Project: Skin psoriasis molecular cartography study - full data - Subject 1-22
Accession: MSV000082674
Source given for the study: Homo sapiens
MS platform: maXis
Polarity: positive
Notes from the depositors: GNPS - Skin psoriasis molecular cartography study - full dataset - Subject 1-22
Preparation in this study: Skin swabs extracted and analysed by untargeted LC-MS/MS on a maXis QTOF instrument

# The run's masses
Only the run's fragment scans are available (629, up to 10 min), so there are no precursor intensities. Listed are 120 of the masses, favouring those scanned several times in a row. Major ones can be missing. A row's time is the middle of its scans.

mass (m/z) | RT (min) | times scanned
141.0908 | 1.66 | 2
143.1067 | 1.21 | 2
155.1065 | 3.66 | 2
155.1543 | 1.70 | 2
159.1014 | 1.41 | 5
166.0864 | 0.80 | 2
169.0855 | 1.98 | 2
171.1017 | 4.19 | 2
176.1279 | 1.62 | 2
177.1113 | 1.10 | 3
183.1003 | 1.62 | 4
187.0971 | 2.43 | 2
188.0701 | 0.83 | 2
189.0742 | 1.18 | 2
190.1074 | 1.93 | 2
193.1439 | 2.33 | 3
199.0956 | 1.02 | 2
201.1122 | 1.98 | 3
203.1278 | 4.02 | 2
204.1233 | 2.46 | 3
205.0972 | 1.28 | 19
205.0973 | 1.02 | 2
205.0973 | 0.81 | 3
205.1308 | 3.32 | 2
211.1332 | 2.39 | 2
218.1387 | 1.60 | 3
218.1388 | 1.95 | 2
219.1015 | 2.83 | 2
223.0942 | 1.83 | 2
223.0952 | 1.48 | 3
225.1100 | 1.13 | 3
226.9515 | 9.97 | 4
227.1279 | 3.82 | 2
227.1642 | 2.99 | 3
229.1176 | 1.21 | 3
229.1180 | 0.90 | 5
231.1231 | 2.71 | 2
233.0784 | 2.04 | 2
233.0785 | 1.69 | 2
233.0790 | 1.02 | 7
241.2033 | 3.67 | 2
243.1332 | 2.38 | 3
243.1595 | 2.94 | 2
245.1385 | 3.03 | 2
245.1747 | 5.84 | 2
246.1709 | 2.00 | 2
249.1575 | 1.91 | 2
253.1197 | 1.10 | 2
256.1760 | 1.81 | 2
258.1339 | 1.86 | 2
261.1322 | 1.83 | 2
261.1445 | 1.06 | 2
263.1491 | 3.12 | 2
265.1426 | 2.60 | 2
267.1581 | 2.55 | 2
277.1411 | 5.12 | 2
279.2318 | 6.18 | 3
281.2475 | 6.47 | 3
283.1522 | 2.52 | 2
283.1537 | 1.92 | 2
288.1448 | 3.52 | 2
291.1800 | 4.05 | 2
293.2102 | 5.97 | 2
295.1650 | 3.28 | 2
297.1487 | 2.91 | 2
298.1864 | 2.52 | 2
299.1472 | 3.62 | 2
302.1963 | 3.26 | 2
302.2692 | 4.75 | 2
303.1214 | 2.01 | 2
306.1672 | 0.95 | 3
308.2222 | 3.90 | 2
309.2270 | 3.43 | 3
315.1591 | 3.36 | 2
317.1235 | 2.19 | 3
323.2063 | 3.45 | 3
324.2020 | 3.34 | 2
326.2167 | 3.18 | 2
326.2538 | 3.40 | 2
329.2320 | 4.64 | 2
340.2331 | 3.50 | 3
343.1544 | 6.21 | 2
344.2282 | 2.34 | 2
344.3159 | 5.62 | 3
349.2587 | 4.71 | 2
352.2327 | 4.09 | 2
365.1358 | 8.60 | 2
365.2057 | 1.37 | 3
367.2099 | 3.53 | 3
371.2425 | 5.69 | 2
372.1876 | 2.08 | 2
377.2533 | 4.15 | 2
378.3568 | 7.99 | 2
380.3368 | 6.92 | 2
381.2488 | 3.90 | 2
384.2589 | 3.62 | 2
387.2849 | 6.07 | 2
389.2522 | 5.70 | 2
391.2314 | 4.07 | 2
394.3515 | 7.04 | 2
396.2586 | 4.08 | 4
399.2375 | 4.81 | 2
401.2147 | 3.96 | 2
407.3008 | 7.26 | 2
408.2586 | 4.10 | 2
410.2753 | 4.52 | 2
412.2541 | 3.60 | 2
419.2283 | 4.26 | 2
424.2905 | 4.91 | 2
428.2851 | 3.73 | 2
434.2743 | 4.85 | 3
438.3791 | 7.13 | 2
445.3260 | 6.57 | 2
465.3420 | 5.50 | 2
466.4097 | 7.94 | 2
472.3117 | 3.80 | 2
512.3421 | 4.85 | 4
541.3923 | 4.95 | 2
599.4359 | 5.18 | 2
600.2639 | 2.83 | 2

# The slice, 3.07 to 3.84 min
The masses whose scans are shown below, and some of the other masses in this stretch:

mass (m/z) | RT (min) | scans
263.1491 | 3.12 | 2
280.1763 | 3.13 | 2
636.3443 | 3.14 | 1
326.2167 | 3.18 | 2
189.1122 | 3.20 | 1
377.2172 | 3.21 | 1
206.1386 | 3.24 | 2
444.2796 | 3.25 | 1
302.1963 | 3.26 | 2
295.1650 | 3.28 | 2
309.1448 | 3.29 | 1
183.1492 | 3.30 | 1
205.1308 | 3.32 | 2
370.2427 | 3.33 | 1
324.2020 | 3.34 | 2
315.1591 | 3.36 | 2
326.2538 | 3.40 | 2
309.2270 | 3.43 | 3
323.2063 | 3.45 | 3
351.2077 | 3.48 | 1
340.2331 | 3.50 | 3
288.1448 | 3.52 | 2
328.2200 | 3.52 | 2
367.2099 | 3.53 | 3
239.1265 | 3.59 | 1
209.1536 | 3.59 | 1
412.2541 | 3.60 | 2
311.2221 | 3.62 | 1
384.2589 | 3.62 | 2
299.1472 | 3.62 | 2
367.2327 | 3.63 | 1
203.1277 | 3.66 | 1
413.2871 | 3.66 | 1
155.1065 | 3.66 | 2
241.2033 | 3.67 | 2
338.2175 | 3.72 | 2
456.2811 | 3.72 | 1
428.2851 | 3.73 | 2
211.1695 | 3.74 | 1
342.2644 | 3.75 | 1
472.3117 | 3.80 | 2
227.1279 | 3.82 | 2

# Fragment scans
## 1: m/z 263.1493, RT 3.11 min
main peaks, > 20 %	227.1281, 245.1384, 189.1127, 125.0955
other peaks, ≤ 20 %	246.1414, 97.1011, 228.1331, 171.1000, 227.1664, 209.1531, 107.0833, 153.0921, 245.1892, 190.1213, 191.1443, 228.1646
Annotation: Tentatively the lipid MG 9:1;O2 (C12H22O6, [M+H]+).
Fragment ions: m/z 97.1011 C7H13+ loss of C5H10O6 | m/z 125.0955 C8H13O+ loss of C4H10O5 | m/z 189.1127 C9H17O4+ loss of C3H6O2 | m/z 227.1281 C12H19O4+ loss of 2 H2O | m/z 245.1384 C12H21O5+ loss of H2O

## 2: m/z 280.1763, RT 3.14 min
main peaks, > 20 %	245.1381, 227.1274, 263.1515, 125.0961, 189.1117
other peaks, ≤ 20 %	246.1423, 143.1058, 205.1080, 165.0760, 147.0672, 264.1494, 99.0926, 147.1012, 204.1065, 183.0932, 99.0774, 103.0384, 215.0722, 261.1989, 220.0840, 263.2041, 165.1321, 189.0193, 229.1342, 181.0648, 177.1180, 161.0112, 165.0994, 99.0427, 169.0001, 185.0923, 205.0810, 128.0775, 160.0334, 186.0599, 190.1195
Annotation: Appears at about the same time as scan 1, and together they fit one molecule, C12H22O6, as [M+H]+ there and [M+NH4]+ here. Tentatively the lipid MG 9:1;O2 (C12H22O6, [M+NH4]+).
Fragment ions: m/z 103.0384 C4H7O3+ loss of C8H19NO3 | m/z 125.0961 C8H13O+ | m/z 143.1058 C8H15O2+ loss of C4H11NO4 | m/z 147.1012 C7H15O3+ loss of C5H11NO3 | m/z 165.0760 C6H13O5+ loss of C6H13NO | m/z 189.1117 C9H17O4+ loss of C3H9NO2 | m/z 205.1080 C9H17O5+ loss of C3H9NO | m/z 227.1274 C12H19O4+ loss of 2 H2O + NH3 | m/z 245.1381 C12H21O5+ loss of H2O + NH3

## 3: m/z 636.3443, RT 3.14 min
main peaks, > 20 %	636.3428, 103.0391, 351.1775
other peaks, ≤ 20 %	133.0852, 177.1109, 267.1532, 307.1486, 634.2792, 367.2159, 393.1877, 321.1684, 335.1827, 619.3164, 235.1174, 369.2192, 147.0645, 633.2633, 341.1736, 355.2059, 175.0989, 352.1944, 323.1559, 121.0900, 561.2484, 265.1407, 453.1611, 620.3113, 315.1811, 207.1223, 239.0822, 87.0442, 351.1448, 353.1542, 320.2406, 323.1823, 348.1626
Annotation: Precursor loses NH3 to 619.3164. Fragments with one fitting formula: 103.0391 C4H7O3+, 87.0442 C4H7O2+.

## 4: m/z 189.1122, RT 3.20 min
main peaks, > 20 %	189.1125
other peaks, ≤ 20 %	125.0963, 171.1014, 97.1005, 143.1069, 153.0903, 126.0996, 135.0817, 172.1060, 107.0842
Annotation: C9H16O4, seen as [M+H]+. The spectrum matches Azelaic acid, O=C(O)CCCCCCCC(=O)O (MSI level 2).
Fragment ions: m/z 97.1005 C7H13+ loss of C2H4O4 | m/z 107.0842 C8H11+ | m/z 125.0963 C8H13O+ loss of CH2O2 + H2O | m/z 143.1069 C8H15O2+ loss of CH2O2 | m/z 153.0903 C9H13O2+ loss of 2 H2O | m/z 171.1014 C9H15O3+ loss of H2O | m/z 189.1125 C9H17O4+ precursor

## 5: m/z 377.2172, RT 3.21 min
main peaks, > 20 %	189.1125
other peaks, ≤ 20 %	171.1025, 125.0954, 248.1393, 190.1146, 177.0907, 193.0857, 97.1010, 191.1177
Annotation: Appears at about the same time as scan 4, and together they fit one molecule, C9H16O4, as [M+H]+ there and [2M+H]+ here. So this ion is probably C18H33O8+.
Fragment ions: m/z 125.0954 C8H13O+ | m/z 171.1025 C9H15O3+ | m/z 177.0907 C11H13O2+ | m/z 189.1125 C9H17O4+ loss of C9H16O4 | m/z 248.1393 C15H20O3+•

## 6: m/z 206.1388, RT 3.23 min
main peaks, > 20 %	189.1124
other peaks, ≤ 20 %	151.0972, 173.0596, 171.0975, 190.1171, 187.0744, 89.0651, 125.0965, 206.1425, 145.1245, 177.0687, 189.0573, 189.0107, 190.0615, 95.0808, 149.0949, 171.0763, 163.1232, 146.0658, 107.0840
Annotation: Appears at about the same time as scan 4, and the two masses fit one molecule, C9H16O4, as [M+H]+ there and [M+NH4]+ here. So this ion is probably C9H20NO4+.
Fragment ions: m/z 125.0965 C8H13O+ | m/z 151.0972 C6H15O4+ loss of C3H5N | m/z 189.1124 C9H17O4+ loss of NH3

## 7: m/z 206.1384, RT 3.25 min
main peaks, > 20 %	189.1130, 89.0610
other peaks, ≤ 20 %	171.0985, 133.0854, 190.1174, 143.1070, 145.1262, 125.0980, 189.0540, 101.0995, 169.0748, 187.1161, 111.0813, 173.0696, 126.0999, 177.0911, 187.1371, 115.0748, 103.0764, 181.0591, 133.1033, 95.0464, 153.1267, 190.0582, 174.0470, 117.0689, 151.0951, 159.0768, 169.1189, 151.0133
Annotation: Appears at about the same time as scan 4, and together they fit one molecule, C9H16O4, as [M+H]+ there and [M+NH4]+ here. That would make the ion C9H20NO4+.
Fragment ions: m/z 103.0764 C5H11O2+ loss of C4H9NO2 | m/z 111.0813 C7H11O+ | m/z 115.0748 C6H11O2+ loss of C3H9NO2 | m/z 133.0854 C6H13O3+ loss of C3H7NO | m/z 143.1070 C8H15O2+ loss of CH5NO2 | m/z 189.1130 C9H17O4+ loss of NH3

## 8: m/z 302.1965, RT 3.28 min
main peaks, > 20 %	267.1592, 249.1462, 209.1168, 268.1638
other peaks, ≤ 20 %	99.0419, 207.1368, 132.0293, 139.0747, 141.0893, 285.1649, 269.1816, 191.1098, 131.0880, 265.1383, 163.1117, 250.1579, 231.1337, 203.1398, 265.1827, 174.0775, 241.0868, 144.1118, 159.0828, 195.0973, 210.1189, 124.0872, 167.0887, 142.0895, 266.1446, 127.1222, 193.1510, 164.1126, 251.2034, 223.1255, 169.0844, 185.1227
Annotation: Ion formula probably C15H28NO5+. A better scan would help confirm this.
Fragment ions: m/z 139.0747 C8H11O2+ loss of C7H17NO3 | m/z 163.1117 C11H15O+ | m/z 207.1368 C13H19O2+ | m/z 209.1168 C12H17O3+ | m/z 267.1592 C15H23O4+ loss of H2O + NH3
Candidates for C15H24O5 [M+NH4]+, with the chance of each: Dihydroartemisinin, CC1CCC2C(C)C(O)OC3OC4(C)CCC1C32OO4, p=0.23 | CC1CCC2C(C)C(=O)OC3OC(C)(O)CCC1C32O, p=0.05 | not listed, p=0.72

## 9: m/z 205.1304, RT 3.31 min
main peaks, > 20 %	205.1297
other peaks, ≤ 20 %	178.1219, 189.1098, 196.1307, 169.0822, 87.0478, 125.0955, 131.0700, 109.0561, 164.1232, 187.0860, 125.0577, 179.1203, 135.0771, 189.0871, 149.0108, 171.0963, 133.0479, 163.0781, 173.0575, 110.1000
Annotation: Ion formula probably C10H18N2NaO+. A better scan would help confirm this.

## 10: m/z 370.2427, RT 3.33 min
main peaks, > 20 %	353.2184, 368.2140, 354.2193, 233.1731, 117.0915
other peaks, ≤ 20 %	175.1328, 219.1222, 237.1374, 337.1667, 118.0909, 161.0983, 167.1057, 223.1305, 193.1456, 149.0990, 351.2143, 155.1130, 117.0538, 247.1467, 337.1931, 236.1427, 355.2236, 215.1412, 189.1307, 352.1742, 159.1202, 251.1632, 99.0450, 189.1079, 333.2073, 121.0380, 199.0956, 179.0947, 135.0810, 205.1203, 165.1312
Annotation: Ion formula probably C16H36NO8+. This spectrum alone may not be enough to confirm it.
Fragment ions: m/z 99.0450 C5H7O2+ | m/z 117.0538 C5H9O3+ | m/z 117.0915 C6H13O2+ | m/z 135.0810 C9H11O+ | m/z 167.1057 C10H15O2+ | m/z 175.1328 C9H19O3+ loss of C7H17NO5 | m/z 199.0956 C10H15O4+ | m/z 233.1731 C12H25O4+ loss of C4H11NO4 | m/z 237.1374 C13H19NO3+• | m/z 251.1632 C15H23O3+ | m/z 353.2184 C16H33O8+ loss of NH3

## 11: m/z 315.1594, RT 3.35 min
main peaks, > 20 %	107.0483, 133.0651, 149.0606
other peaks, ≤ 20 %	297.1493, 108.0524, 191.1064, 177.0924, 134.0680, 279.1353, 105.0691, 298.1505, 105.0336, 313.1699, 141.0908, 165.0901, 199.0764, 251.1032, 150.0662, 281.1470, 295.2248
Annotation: Likely Platyphyllonol, O=C(CCc1ccc(O)cc1)CC(O)CCc1ccc(O)cc1 or a close isomer (C19H22O4, [M+H]+).
Fragment ions: m/z 105.0336 C7H5O+ | m/z 105.0691 C8H9+ | m/z 107.0483 C7H7O+ | m/z 133.0651 C9H9O+ loss of C10H14O3 | m/z 149.0606 C9H9O2+ loss of C10H14O2 | m/z 191.1064 C12H15O2+ loss of C7H8O2 | m/z 297.1493 C19H21O3+ loss of H2O
Candidates for C19H22O4 [M+H]+, with the chance of each: Platyphyllonol, O=C(CCc1ccc(O)cc1)CC(O)CCc1ccc(O)cc1, p=0.36 | not listed, p=0.64

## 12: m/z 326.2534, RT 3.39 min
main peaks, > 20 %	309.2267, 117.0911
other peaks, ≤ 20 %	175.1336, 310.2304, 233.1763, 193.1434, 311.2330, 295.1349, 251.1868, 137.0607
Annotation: Ion C15H36NO6+, likely [M+NH4]+ of C15H32O6; structure open.
Fragment ions: m/z 117.0911 C6H13O2+ | m/z 175.1336 C9H19O3+ | m/z 309.2267 C15H33O6+ loss of NH3
Candidates for C15H32O6 [M+NH4]+, with the chance of each: OCCCOCCCOCCCOCCCOCCCO, p=0.35 | PPG (5), CC(O)COC(C)COC(C)COC(C)COC(C)CO, p=0.14 | CC(O)COCC(C)OC(C)COCC(C)OC(C)CO, p=0.05 | not listed, p=0.46

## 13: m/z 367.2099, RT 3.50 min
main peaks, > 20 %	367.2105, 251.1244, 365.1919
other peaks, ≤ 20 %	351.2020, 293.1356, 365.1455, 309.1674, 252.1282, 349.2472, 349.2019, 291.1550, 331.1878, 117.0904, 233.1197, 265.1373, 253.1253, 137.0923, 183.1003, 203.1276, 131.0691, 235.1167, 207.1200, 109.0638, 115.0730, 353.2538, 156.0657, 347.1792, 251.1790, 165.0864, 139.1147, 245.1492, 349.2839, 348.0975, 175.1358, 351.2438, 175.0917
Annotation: Ion formula probably C18H32NaO6+. A better scan would help confirm this.

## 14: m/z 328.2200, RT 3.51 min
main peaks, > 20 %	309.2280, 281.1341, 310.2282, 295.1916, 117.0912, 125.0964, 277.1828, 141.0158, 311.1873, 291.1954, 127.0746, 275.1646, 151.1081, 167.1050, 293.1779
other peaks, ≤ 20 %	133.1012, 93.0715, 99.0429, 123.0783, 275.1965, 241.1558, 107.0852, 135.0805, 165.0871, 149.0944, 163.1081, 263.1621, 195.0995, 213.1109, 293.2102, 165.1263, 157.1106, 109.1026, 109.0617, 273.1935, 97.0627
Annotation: Fragments with one fitting formula: 107.0852 C8H11+.

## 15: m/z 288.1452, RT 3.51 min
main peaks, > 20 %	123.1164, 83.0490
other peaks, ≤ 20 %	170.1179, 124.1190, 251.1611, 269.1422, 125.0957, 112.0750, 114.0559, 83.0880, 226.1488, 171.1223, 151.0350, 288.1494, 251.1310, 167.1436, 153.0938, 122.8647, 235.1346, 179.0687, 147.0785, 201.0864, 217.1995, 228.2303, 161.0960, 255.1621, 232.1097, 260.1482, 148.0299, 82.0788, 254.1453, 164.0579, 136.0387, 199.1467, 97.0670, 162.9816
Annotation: Ion formula probably C13H22NO6+.
Fragment ions: m/z 83.0490 C5H7O+ | m/z 112.0750 C6H10NO+ loss of C7H12O5 | m/z 114.0559 C5H8NO2+ loss of C8H14O4 | m/z 123.1164 C9H15+ loss of C4H7NO6 | m/z 125.0957 C8H13O+ loss of C5H9NO5 | m/z 170.1179 C9H16NO2+ loss of C4H6O4

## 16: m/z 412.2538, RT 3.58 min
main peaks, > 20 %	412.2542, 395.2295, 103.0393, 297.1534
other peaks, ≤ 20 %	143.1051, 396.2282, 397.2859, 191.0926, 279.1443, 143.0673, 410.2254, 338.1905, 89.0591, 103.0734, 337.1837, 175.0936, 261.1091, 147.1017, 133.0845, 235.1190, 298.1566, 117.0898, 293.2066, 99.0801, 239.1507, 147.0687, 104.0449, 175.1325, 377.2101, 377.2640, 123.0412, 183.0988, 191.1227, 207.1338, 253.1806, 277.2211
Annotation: Ion C18H38NO9+, likely [M+NH4]+ of C18H34O9; structure open.
Fragment ions: m/z 89.0591 C4H9O2+ | m/z 99.0801 C6H11O+ | m/z 103.0393 C4H7O3+ | m/z 117.0898 C6H13O2+ | m/z 147.1017 C7H15O3+ | m/z 175.1325 C9H19O3+ | m/z 191.0926 C8H15O5+ | m/z 235.1190 C10H19O6+ loss of C8H19NO3 | m/z 253.1806 C15H25O3+ | m/z 279.1443 C12H23O7+ loss of C6H15NO2 | m/z 297.1534 C12H25O8+ loss of C6H13NO | m/z 337.1837 C15H29O8+ loss of C3H9NO | m/z 395.2295 C18H35O9+ loss of NH3 | m/z 412.2542 C18H38NO9+ precursor

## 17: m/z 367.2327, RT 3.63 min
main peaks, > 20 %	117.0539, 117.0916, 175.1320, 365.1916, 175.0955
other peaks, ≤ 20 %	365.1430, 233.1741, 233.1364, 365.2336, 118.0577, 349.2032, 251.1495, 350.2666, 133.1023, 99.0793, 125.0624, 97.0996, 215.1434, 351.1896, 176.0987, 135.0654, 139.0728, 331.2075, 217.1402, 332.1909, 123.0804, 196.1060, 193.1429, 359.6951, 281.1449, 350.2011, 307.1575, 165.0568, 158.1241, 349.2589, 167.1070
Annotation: Ion C17H35O8+, likely [M+H]+ of C17H34O8; structure open.
Fragment ions: m/z 99.0793 C6H11O+ | m/z 117.0539 C5H9O3+ | m/z 117.0916 C6H13O2+ | m/z 133.1023 C10H13+ | m/z 135.0654 C5H11O4+ | m/z 175.0955 C8H15O4+ loss of C9H20O4 | m/z 175.1320 C9H19O3+ loss of C8H16O5 | m/z 233.1364 C11H21O5+ loss of C6H14O3 | m/z 233.1741 C12H25O4+ loss of C5H10O4 | m/z 251.1495 C11H23O6+ loss of C6H12O2
Candidates for C17H34O8 [M+H]+, with the chance of each: CC(CO)OCC(C)OCC(C)OCC(C)OCC(C)OCC(=O)O (in silico), p=0.09 | CC(O)COC(C)COC(C)COC(C)COC(C)COCC(=O)O (in silico), p=0.07 | not listed, p=0.84

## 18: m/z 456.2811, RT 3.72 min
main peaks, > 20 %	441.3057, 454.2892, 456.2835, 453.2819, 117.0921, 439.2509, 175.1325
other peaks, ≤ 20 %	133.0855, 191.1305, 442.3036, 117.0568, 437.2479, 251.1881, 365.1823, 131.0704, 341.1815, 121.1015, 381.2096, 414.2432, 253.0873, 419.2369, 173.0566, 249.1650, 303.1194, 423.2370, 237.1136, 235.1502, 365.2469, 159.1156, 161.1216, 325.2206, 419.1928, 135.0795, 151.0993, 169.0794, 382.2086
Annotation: Fragments with one fitting formula: 121.1015 C9H13+, 117.0921 C6H13O2+.

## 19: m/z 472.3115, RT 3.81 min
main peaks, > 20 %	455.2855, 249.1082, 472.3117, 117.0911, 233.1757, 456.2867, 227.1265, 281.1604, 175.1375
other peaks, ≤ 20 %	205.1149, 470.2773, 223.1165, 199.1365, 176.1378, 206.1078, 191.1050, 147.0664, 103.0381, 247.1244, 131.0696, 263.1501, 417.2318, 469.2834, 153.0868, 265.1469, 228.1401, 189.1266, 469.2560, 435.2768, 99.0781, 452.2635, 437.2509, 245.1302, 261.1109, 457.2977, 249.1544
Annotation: Ion C21H46NO10+, likely [M+NH4]+ of C21H42O10; structure open. A better scan would help confirm this.
Fragment ions: m/z 103.0381 C4H7O3+ | m/z 117.0911 C6H13O2+ | m/z 131.0696 C6H11O3+ | m/z 189.1266 C13H17O+ | m/z 191.1050 C12H15O2+ | m/z 199.1365 C14H17N+• | m/z 206.1078 C16H14+• | m/z 223.1165 C9H19O6+ | m/z 227.1265 C12H19O4+ | m/z 233.1757 C12H25O4+ | m/z 281.1604 C12H25O7+ loss of C9H21NO3 | m/z 455.2855 C21H43O10+ loss of NH3 | m/z 472.3117 C21H46NO10+ precursor

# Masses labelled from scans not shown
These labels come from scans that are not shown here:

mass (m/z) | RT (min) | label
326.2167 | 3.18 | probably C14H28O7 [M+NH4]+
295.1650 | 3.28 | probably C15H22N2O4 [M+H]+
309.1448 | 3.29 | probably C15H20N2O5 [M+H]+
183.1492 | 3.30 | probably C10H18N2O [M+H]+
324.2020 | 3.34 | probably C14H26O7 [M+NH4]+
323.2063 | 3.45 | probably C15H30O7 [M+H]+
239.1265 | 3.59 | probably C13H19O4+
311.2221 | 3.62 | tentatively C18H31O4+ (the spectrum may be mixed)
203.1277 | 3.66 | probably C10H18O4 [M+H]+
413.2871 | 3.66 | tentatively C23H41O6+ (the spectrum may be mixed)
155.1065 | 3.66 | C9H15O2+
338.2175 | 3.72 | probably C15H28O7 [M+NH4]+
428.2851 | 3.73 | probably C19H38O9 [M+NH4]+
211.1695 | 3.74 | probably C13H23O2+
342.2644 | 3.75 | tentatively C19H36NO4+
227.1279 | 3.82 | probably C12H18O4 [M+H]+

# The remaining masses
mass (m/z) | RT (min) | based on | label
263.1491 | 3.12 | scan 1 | tentatively MG 9:1;O2, C12H22O6 [M+H]+
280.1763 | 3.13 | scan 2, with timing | probably [M+NH4]+ of the molecule that gives 263.1491 (tentatively MG 9:1;O2)
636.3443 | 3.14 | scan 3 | unassigned
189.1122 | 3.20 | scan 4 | putatively Azelaic acid, C9H16O4 [M+H]+
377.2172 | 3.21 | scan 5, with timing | probably [2M+H]+ of the molecule that gives 189.1122 (putatively Azelaic acid)
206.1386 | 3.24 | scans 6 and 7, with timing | probably [M+NH4]+ of the molecule that gives 189.1122 (putatively Azelaic acid)
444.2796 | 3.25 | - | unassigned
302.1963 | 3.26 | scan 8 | tentatively C15H28NO5+
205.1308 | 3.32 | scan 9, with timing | probably [M+Na]+ of the molecule that gives 183.1492 (C10H18N2O)
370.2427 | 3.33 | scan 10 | tentatively C16H36NO8+
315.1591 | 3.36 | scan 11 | likely Platyphyllonol or an isomer, C19H22O4 [M+H]+
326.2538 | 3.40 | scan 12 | probably C15H32O6 [M+NH4]+
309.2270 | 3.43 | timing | probably [M+H]+ of the molecule that gives 326.2538 (C15H32O6)
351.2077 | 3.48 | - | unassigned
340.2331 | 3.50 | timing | probably [M+NH4]+ of the molecule that gives 323.2063 (C15H30O7)
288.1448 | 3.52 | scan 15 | tentatively C13H22NO6+
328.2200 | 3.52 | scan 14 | unassigned
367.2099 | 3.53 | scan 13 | tentatively C18H32NaO6+
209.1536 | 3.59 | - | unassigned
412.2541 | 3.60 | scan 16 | probably C18H34O9 [M+NH4]+
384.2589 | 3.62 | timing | probably [M+NH4]+ of the molecule that gives 367.2327 (C17H34O8)
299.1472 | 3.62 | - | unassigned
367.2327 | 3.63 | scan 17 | probably C17H34O8 [M+H]+
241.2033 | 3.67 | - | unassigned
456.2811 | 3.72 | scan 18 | unassigned
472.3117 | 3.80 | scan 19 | probably C21H42O10 [M+NH4]+

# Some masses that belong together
- At 3.12 min, 2 masses probably come from one molecule, tentatively MG 9:1;O2 (C12H22O6): 263.1491 [M+H]+ and 280.1763 [M+NH4]+.
- At 3.20 min, 3 masses probably come from one molecule, putatively Azelaic acid (C9H16O4): 189.1122 [M+H]+, 206.1386 [M+NH4]+ and 377.2172 [2M+H]+.
- At 3.30 min, 2 masses probably come from one molecule, C10H18N2O: 183.1492 [M+H]+ and 205.1308 [M+Na]+.
- At 3.40 min, 2 masses probably come from one molecule, C15H32O6: 326.2538 [M+NH4]+ and 309.2270 [M+H]+.
- At 3.45 min, 2 masses probably come from one molecule, C15H30O7: 323.2063 [M+H]+ and 340.2331 [M+NH4]+.
- At 3.63 min, 2 masses probably come from one molecule, C17H34O8: 367.2327 [M+H]+ and 384.2589 [M+NH4]+.